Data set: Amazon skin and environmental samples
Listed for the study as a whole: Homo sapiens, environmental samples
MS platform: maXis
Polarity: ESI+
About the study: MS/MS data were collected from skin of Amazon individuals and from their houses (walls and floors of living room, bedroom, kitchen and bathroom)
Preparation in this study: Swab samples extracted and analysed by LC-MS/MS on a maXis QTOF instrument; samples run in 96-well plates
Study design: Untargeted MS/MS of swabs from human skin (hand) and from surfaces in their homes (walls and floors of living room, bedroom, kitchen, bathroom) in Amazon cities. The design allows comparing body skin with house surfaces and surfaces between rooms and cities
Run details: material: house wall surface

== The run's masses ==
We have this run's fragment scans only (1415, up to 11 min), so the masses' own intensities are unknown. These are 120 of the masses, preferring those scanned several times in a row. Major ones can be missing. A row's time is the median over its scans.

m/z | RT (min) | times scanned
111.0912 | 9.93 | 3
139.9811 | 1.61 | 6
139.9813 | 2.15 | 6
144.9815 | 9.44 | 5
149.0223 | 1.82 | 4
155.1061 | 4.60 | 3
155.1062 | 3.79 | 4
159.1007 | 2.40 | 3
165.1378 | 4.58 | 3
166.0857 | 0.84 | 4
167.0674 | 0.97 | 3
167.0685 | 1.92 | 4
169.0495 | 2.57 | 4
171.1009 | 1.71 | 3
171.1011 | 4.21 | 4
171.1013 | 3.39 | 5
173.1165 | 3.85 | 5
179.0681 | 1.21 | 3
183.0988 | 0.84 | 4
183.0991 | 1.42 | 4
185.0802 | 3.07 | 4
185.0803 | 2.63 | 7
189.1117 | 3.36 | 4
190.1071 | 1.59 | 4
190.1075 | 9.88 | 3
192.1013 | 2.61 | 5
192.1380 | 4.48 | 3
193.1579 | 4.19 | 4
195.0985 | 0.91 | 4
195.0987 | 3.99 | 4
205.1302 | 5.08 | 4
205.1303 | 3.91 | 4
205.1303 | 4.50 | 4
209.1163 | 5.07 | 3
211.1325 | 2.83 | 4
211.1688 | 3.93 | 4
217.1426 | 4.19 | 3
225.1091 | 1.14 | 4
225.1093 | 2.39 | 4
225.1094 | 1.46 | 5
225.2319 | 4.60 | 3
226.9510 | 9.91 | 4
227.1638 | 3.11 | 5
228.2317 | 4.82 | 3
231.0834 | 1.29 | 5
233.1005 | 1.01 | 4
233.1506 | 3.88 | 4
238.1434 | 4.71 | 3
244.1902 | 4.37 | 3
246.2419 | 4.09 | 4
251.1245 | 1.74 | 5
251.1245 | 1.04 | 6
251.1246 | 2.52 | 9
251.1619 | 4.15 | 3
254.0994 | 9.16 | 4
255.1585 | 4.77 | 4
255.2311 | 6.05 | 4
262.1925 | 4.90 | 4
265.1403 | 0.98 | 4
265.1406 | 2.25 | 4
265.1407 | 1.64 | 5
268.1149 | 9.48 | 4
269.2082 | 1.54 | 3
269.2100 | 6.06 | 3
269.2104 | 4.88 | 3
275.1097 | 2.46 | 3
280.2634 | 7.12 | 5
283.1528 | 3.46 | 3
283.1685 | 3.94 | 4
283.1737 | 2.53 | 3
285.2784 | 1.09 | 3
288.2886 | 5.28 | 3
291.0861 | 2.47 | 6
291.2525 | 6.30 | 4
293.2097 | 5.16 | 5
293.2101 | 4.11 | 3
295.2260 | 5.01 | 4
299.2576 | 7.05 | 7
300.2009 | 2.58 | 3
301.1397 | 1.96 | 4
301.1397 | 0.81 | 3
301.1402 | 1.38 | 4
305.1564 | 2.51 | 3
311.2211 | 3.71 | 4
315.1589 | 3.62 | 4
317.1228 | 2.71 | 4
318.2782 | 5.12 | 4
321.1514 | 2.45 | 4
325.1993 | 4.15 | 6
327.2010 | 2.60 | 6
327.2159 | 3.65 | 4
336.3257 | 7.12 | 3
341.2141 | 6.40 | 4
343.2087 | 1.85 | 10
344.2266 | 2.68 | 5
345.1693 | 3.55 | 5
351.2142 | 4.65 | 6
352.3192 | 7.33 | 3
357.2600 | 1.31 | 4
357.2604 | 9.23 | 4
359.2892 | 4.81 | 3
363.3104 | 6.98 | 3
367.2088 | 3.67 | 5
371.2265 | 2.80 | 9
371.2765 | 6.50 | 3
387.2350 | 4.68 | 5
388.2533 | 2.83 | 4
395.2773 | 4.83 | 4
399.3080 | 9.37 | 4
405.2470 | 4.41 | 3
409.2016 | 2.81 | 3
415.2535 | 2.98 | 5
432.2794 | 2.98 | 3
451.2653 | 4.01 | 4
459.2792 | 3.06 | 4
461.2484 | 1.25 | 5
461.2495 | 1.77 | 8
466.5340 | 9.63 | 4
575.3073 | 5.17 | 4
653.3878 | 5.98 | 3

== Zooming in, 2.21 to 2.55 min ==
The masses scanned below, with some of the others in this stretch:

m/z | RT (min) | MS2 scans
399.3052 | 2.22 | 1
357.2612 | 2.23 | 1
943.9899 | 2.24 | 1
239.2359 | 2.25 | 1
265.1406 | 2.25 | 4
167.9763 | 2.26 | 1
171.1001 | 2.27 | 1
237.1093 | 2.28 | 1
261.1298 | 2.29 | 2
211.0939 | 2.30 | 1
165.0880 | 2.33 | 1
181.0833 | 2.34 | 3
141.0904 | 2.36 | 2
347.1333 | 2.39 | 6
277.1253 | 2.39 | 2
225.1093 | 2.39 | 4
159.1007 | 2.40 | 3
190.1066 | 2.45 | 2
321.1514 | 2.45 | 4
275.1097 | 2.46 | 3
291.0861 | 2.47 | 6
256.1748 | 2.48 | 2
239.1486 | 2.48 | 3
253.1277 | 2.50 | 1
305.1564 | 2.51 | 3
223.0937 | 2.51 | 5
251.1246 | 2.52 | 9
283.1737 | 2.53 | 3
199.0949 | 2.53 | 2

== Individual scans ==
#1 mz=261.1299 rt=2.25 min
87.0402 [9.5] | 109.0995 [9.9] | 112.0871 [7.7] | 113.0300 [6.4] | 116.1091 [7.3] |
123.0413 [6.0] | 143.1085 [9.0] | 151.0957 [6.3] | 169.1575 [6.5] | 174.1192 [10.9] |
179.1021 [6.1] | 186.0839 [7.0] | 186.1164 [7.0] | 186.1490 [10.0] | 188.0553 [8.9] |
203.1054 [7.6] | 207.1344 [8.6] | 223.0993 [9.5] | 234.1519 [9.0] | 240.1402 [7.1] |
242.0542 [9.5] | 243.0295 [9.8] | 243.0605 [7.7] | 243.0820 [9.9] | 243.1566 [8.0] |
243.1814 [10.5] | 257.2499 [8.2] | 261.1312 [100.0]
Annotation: Ion formula probably C10H22NaO6+. This ion alone may not settle the call.

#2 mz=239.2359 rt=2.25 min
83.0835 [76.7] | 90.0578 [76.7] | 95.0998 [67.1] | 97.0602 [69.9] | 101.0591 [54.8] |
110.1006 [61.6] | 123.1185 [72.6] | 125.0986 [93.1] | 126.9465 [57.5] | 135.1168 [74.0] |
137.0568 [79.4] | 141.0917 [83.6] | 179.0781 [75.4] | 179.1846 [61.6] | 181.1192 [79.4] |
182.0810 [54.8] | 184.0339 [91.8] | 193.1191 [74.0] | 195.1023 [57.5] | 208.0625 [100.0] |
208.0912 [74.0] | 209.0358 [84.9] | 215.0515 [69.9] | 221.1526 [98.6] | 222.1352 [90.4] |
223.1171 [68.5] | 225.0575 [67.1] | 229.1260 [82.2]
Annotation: Ion formula probably C16H31O+. This scan alone may not settle the call. Much of the strong signal is not assigned to this ion.

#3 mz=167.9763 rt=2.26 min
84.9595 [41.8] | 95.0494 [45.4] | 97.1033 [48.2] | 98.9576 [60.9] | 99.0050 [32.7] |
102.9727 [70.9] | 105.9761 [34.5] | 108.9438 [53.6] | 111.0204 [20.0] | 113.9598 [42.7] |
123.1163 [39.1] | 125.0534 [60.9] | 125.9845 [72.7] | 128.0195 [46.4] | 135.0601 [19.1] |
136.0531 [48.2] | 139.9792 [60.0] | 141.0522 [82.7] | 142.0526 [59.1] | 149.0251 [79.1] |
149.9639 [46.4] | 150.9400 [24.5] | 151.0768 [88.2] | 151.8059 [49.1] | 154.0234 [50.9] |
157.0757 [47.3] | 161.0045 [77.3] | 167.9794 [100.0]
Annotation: No confident formula. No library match.

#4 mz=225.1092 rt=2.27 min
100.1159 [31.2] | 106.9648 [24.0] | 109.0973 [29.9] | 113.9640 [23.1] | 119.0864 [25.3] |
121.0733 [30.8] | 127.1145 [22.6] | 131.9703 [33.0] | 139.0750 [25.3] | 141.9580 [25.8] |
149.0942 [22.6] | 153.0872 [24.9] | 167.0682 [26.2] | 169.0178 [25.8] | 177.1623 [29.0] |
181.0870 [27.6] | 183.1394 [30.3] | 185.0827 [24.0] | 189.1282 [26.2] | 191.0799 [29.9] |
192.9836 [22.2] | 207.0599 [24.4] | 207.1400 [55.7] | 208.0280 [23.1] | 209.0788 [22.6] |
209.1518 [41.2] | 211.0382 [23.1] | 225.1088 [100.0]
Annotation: Ion formula probably C10H18NaO4+. This scan alone may not settle the call. Much of the strong signal is not assigned to this ion.

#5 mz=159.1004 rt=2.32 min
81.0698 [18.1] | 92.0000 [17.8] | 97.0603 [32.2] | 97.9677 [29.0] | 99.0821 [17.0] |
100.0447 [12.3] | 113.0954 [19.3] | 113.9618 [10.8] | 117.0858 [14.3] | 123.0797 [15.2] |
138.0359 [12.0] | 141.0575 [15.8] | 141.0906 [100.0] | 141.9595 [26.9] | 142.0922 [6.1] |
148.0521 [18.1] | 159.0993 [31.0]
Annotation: Precursor loses H2O to 141.0906, 2 H2O to 123.0797, CH2O2 to 113.0954. By mass alone: 81.0698 C6H9+. No confident formula. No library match.

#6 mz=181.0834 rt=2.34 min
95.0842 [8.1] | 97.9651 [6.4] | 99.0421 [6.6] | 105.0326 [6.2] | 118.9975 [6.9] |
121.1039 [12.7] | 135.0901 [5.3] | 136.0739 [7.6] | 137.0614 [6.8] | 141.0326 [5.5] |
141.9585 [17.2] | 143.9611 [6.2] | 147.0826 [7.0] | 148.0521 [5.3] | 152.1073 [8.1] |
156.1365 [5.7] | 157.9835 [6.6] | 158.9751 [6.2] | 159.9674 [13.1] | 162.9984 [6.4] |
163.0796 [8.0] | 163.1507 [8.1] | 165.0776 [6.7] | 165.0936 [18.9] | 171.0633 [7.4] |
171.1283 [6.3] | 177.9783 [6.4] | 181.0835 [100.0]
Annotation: No confident formula. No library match.

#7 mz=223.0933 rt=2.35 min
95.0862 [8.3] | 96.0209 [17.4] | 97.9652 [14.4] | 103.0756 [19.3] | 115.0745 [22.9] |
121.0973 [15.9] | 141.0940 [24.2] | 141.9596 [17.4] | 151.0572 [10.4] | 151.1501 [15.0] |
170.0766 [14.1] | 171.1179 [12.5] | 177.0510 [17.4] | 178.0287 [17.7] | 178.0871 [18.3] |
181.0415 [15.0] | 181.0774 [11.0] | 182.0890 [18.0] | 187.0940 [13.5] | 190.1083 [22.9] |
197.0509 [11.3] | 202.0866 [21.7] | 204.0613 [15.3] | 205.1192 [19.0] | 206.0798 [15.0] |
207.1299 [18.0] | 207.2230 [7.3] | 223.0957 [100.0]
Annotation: Ion formula probably C10H16NaO4+. This scan alone may not settle the call. Much of the strong signal is not assigned to this ion.

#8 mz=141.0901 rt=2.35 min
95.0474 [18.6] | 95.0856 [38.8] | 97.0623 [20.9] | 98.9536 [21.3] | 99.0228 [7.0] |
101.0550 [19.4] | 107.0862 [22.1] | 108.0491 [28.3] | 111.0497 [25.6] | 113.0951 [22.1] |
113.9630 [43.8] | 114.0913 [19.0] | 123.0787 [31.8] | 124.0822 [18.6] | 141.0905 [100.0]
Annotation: The ion is C8H13O2+. This scan alone may not settle the call.

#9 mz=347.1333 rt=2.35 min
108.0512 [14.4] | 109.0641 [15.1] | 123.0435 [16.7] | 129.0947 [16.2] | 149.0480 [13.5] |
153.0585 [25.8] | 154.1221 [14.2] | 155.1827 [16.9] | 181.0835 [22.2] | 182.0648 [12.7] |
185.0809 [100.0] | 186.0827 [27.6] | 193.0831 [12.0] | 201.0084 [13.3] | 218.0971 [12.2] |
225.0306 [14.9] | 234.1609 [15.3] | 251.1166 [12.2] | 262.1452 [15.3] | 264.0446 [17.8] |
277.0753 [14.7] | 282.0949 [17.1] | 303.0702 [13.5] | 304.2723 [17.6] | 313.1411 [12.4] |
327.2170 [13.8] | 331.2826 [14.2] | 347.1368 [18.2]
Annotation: Ion formula probably C15H23O9+. Much of the strong signal is not assigned to this ion.

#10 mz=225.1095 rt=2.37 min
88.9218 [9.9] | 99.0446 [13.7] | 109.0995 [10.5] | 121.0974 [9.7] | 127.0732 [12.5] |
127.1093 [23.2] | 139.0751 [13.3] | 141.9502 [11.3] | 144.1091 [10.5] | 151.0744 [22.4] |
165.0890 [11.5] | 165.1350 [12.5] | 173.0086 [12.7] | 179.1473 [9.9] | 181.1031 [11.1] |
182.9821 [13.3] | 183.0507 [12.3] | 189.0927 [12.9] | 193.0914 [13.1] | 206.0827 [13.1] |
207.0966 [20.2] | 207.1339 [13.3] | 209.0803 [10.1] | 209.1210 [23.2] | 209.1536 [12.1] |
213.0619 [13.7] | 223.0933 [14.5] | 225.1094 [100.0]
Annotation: Ion formula probably C10H18NaO4+. This scan alone may not settle the call.

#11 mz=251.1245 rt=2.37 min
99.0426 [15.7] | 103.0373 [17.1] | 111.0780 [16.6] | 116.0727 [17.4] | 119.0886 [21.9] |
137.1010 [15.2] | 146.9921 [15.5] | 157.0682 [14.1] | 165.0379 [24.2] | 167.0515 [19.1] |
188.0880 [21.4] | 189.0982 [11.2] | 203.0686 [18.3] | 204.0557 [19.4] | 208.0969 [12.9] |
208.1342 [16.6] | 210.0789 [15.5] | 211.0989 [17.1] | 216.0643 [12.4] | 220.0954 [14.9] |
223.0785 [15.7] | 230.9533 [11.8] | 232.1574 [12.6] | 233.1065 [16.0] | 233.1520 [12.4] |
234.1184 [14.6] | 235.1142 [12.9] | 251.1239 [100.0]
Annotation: Ion formula probably C12H20NaO4+. This scan alone may not settle the call. Much of the strong signal is not assigned to this ion.

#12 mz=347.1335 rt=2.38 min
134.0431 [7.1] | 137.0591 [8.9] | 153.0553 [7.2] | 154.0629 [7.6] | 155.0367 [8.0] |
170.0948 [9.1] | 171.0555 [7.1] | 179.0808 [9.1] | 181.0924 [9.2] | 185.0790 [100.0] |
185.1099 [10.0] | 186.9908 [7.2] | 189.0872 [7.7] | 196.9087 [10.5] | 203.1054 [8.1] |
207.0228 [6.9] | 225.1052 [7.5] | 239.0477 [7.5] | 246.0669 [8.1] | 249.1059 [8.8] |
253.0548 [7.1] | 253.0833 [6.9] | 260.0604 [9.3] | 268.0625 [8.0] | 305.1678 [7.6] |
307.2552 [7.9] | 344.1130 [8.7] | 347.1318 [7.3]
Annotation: Ion C15H23O9+, likely [M+H]+ of C15H22O9; structure open. Much of the strong signal is not assigned to this ion.

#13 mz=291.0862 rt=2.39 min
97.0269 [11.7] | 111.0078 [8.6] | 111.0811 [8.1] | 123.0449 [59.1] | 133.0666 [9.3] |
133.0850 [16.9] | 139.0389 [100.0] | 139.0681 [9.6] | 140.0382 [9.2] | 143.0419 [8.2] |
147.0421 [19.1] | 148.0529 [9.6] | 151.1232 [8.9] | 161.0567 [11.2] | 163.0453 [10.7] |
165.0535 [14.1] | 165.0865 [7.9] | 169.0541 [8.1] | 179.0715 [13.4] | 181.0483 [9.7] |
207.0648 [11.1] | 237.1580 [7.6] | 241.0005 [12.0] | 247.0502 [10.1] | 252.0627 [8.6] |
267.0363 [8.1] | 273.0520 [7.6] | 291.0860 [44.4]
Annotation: [M+H]+ of C15H14O6; a weak lead is epicatechin, Oc1cc(O)c2c(c1)OC(c1ccc(O)c(O)c1)C(O)C2 or something close to it.
Possible structures for C15H14O6 [M+H]+ (probability):
  0.27 epicatechin, Oc1cc(O)c2c(c1)OC(c1ccc(O)c(O)c1)C(O)C2
  0.05 2-(2,3-dihydroxyphenyl)-3,4-dihydro-2H-chromene-3,5,7-triol, Oc1cc(O)c2c(c1)OC(c1cccc(O)c1O)C(O)C2
  0.68 not listed
Peak assignments:
  111.0078 = C5H3O3+ (C10H12O3 lost)
  111.0811 = C7H11O+ (C8H4O5 lost)
  123.0449 = C7H7O2+ (C8H8O4 lost)
  139.0389 = C7H7O3+ (C8H8O3 lost)
  181.0483 = C9H9O4+ (C6H6O2 lost)
  207.0648 = C11H11O4+ (C4H4O2 lost)
  291.0860 = precursor

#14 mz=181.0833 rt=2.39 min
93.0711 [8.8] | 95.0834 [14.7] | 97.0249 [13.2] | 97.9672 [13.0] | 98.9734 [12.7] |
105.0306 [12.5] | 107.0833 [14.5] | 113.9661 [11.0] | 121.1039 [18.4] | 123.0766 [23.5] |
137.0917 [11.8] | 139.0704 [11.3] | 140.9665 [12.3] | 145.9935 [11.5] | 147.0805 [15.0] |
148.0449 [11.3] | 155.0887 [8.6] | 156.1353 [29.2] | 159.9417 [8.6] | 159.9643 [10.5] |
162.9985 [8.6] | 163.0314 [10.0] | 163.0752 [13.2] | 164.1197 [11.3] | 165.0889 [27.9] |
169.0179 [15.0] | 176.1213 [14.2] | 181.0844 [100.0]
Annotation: The ion is C8H14NaO3+. This ion alone may not settle the call.

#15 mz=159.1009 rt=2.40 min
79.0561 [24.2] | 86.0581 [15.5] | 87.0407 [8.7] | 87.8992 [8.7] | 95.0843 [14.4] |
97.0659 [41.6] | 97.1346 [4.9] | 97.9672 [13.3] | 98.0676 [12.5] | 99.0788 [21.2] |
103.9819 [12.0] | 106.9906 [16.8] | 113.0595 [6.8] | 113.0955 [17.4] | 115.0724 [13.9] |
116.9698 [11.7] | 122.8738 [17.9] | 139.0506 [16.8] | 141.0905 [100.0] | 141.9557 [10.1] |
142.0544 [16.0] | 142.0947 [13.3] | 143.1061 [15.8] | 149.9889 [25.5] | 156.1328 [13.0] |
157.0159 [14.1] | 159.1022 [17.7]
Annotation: Ion formula probably C8H15O3+. Much of the strong signal is not assigned to this ion.

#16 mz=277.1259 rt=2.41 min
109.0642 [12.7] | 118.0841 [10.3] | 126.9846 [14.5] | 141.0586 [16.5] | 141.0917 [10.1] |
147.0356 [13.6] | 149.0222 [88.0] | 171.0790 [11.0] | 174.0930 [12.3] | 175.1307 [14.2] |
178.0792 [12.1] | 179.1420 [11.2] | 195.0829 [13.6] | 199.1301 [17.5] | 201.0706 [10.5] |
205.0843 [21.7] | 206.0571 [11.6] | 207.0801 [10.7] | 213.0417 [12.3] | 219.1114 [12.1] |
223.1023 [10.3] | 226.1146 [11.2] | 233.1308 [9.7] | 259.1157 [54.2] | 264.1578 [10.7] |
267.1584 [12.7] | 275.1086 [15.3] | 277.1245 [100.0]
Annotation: Precursor loses H2O to 259.1157. By mass alone: 141.0917 C8H13O2+. No confident formula. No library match.

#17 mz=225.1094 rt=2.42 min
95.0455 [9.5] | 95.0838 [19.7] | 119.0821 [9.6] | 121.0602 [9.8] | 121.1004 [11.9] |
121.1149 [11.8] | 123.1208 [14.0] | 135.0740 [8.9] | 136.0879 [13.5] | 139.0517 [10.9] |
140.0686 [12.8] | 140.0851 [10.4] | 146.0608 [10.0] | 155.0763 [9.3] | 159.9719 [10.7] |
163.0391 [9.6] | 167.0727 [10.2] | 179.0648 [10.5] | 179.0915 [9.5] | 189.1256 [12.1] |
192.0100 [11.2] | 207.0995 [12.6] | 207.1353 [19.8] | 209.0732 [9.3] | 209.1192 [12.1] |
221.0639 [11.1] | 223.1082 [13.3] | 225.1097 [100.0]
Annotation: Ion formula probably C10H18NaO4+. This scan alone may not settle the call.

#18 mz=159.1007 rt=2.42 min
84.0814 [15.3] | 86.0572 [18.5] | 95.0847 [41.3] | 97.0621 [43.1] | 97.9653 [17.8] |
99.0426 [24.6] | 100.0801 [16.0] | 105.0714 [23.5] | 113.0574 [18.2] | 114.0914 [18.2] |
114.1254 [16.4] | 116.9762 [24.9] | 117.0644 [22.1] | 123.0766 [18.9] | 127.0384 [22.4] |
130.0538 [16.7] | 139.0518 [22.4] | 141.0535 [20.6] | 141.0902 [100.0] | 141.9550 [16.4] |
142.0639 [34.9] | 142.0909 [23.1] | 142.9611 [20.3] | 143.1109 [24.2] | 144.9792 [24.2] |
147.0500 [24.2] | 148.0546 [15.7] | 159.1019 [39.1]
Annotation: Precursor loses H2O to 141.0902, C2H6O to 113.0574, CH2O2 + H2O to 95.0847. By mass alone: 84.0814 C5H10N+. No confident formula. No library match.

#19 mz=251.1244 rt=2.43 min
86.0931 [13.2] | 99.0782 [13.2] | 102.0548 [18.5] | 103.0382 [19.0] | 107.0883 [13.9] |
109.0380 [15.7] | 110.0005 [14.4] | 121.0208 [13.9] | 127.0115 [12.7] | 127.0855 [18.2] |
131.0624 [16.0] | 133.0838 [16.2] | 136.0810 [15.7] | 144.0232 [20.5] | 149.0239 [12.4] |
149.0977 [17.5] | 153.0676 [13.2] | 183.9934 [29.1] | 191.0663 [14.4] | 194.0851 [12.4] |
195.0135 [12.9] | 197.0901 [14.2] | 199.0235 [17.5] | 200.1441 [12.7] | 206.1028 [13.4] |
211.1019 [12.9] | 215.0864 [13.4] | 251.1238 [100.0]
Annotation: Ion formula probably C12H20NaO4+. This scan alone may not settle the call. Much of the strong signal is not assigned to this ion.

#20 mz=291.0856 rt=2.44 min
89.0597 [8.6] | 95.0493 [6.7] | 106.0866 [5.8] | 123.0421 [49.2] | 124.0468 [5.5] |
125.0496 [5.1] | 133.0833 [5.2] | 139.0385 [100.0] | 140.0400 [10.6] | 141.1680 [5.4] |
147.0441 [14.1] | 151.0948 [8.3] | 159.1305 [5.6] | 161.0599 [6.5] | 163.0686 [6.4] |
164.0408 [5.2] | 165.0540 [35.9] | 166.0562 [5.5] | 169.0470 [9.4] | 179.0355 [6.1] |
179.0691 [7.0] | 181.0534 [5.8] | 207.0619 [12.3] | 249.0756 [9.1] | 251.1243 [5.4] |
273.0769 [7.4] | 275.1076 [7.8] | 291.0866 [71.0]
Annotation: [M+H]+ of C15H14O6, probably epicatechin, Oc1cc(O)c2c(c1)OC(c1ccc(O)c(O)c1)C(O)C2. Likely class: Flavonoids.
Possible structures for C15H14O6 [M+H]+ (probability):
  0.79 epicatechin, Oc1cc(O)c2c(c1)OC(c1ccc(O)c(O)c1)C(O)C2
  0.21 not listed
Peak assignments:
  89.0597 = C4H9O2+
  95.0493 = C6H7O+ (C9H8O5 lost)
  139.0385 = C7H7O3+ (C8H8O3 lost)
  147.0441 = C9H7O2+ (C6H8O4 lost)
  161.0599 = C10H9O2+ (C5H6O4 lost)
  165.0540 = C9H9O3+ (C6H6O3 lost)
  179.0691 = C10H11O3+ (C5H4O3 lost)
  249.0756 = C13H13O5+ (C2H2O lost)
  273.0769 = C15H13O5+ (H2O lost)
  291.0866 = precursor

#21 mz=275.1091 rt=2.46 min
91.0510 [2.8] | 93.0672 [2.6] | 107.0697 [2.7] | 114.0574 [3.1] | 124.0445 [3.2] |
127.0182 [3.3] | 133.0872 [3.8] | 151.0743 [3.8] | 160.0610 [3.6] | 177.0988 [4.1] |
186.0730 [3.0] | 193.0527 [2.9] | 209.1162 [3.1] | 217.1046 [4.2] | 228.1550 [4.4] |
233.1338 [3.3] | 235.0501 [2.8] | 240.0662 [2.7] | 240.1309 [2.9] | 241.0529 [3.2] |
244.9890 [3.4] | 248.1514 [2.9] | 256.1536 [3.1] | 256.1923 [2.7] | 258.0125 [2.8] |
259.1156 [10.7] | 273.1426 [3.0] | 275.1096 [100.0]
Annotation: By mass alone: 107.0697 C4H11O3+. No confident formula. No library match.

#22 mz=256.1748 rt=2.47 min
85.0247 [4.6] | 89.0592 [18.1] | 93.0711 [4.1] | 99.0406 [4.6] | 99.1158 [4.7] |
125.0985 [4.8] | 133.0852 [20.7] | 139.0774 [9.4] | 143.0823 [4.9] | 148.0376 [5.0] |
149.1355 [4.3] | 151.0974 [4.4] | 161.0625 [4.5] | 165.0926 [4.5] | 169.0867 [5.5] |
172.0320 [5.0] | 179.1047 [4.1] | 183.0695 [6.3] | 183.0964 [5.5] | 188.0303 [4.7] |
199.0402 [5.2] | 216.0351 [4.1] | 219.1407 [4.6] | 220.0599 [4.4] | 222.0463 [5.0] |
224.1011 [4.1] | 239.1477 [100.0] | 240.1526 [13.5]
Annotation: Precursor loses NH3 to 239.1477. No confident formula. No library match.

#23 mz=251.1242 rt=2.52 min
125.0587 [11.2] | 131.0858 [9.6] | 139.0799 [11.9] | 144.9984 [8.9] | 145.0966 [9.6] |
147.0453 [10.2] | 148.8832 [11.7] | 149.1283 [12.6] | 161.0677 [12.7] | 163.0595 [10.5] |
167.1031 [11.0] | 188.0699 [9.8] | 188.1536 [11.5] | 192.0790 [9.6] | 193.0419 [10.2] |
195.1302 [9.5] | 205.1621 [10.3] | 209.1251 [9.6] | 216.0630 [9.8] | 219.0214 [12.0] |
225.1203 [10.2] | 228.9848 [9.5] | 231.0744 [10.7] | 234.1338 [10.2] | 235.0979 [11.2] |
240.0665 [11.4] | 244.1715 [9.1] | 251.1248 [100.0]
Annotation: Ion formula probably C12H20NaO4+. This scan alone may not settle the call.

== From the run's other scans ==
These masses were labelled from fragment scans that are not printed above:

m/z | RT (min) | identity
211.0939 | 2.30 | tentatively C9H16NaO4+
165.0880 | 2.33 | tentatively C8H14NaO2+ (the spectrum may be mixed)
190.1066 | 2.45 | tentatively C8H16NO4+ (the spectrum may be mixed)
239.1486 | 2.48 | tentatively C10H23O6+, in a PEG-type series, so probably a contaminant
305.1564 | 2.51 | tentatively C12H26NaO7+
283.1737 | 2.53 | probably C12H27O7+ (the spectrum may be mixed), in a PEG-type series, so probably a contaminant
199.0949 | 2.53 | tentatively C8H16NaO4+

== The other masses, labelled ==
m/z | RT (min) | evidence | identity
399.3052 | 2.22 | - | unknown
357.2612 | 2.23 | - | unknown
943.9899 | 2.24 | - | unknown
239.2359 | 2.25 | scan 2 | tentatively C16H31O+ (the spectrum may be mixed)
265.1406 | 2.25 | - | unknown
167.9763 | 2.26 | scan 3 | unknown
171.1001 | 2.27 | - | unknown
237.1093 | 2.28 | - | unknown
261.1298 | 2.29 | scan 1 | tentatively C10H22NaO6+
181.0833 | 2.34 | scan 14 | probably C8H14NaO3+
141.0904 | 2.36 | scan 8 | probably C8H13O2+
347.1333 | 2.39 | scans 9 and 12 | probably C15H22O9 [M+H]+ (the spectrum may be mixed)
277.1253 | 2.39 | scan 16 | unknown
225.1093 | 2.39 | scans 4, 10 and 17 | tentatively C10H18NaO4+ (the spectrum may be mixed)
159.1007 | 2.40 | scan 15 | tentatively C8H15O3+ (the spectrum may be mixed)
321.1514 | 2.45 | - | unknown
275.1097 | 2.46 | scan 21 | unknown
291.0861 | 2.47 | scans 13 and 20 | likely epicatechin, C15H14O6 [M+H]+
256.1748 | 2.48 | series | likely an ethoxylated polymer, one of a series with steps of C2H4O
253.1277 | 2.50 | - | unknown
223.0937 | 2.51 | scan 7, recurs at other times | tentatively C10H16NaO4+ (the spectrum may be mixed) (perhaps background, or a peak's tail)
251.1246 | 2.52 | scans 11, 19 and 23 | tentatively C12H20NaO4+ (the spectrum may be mixed)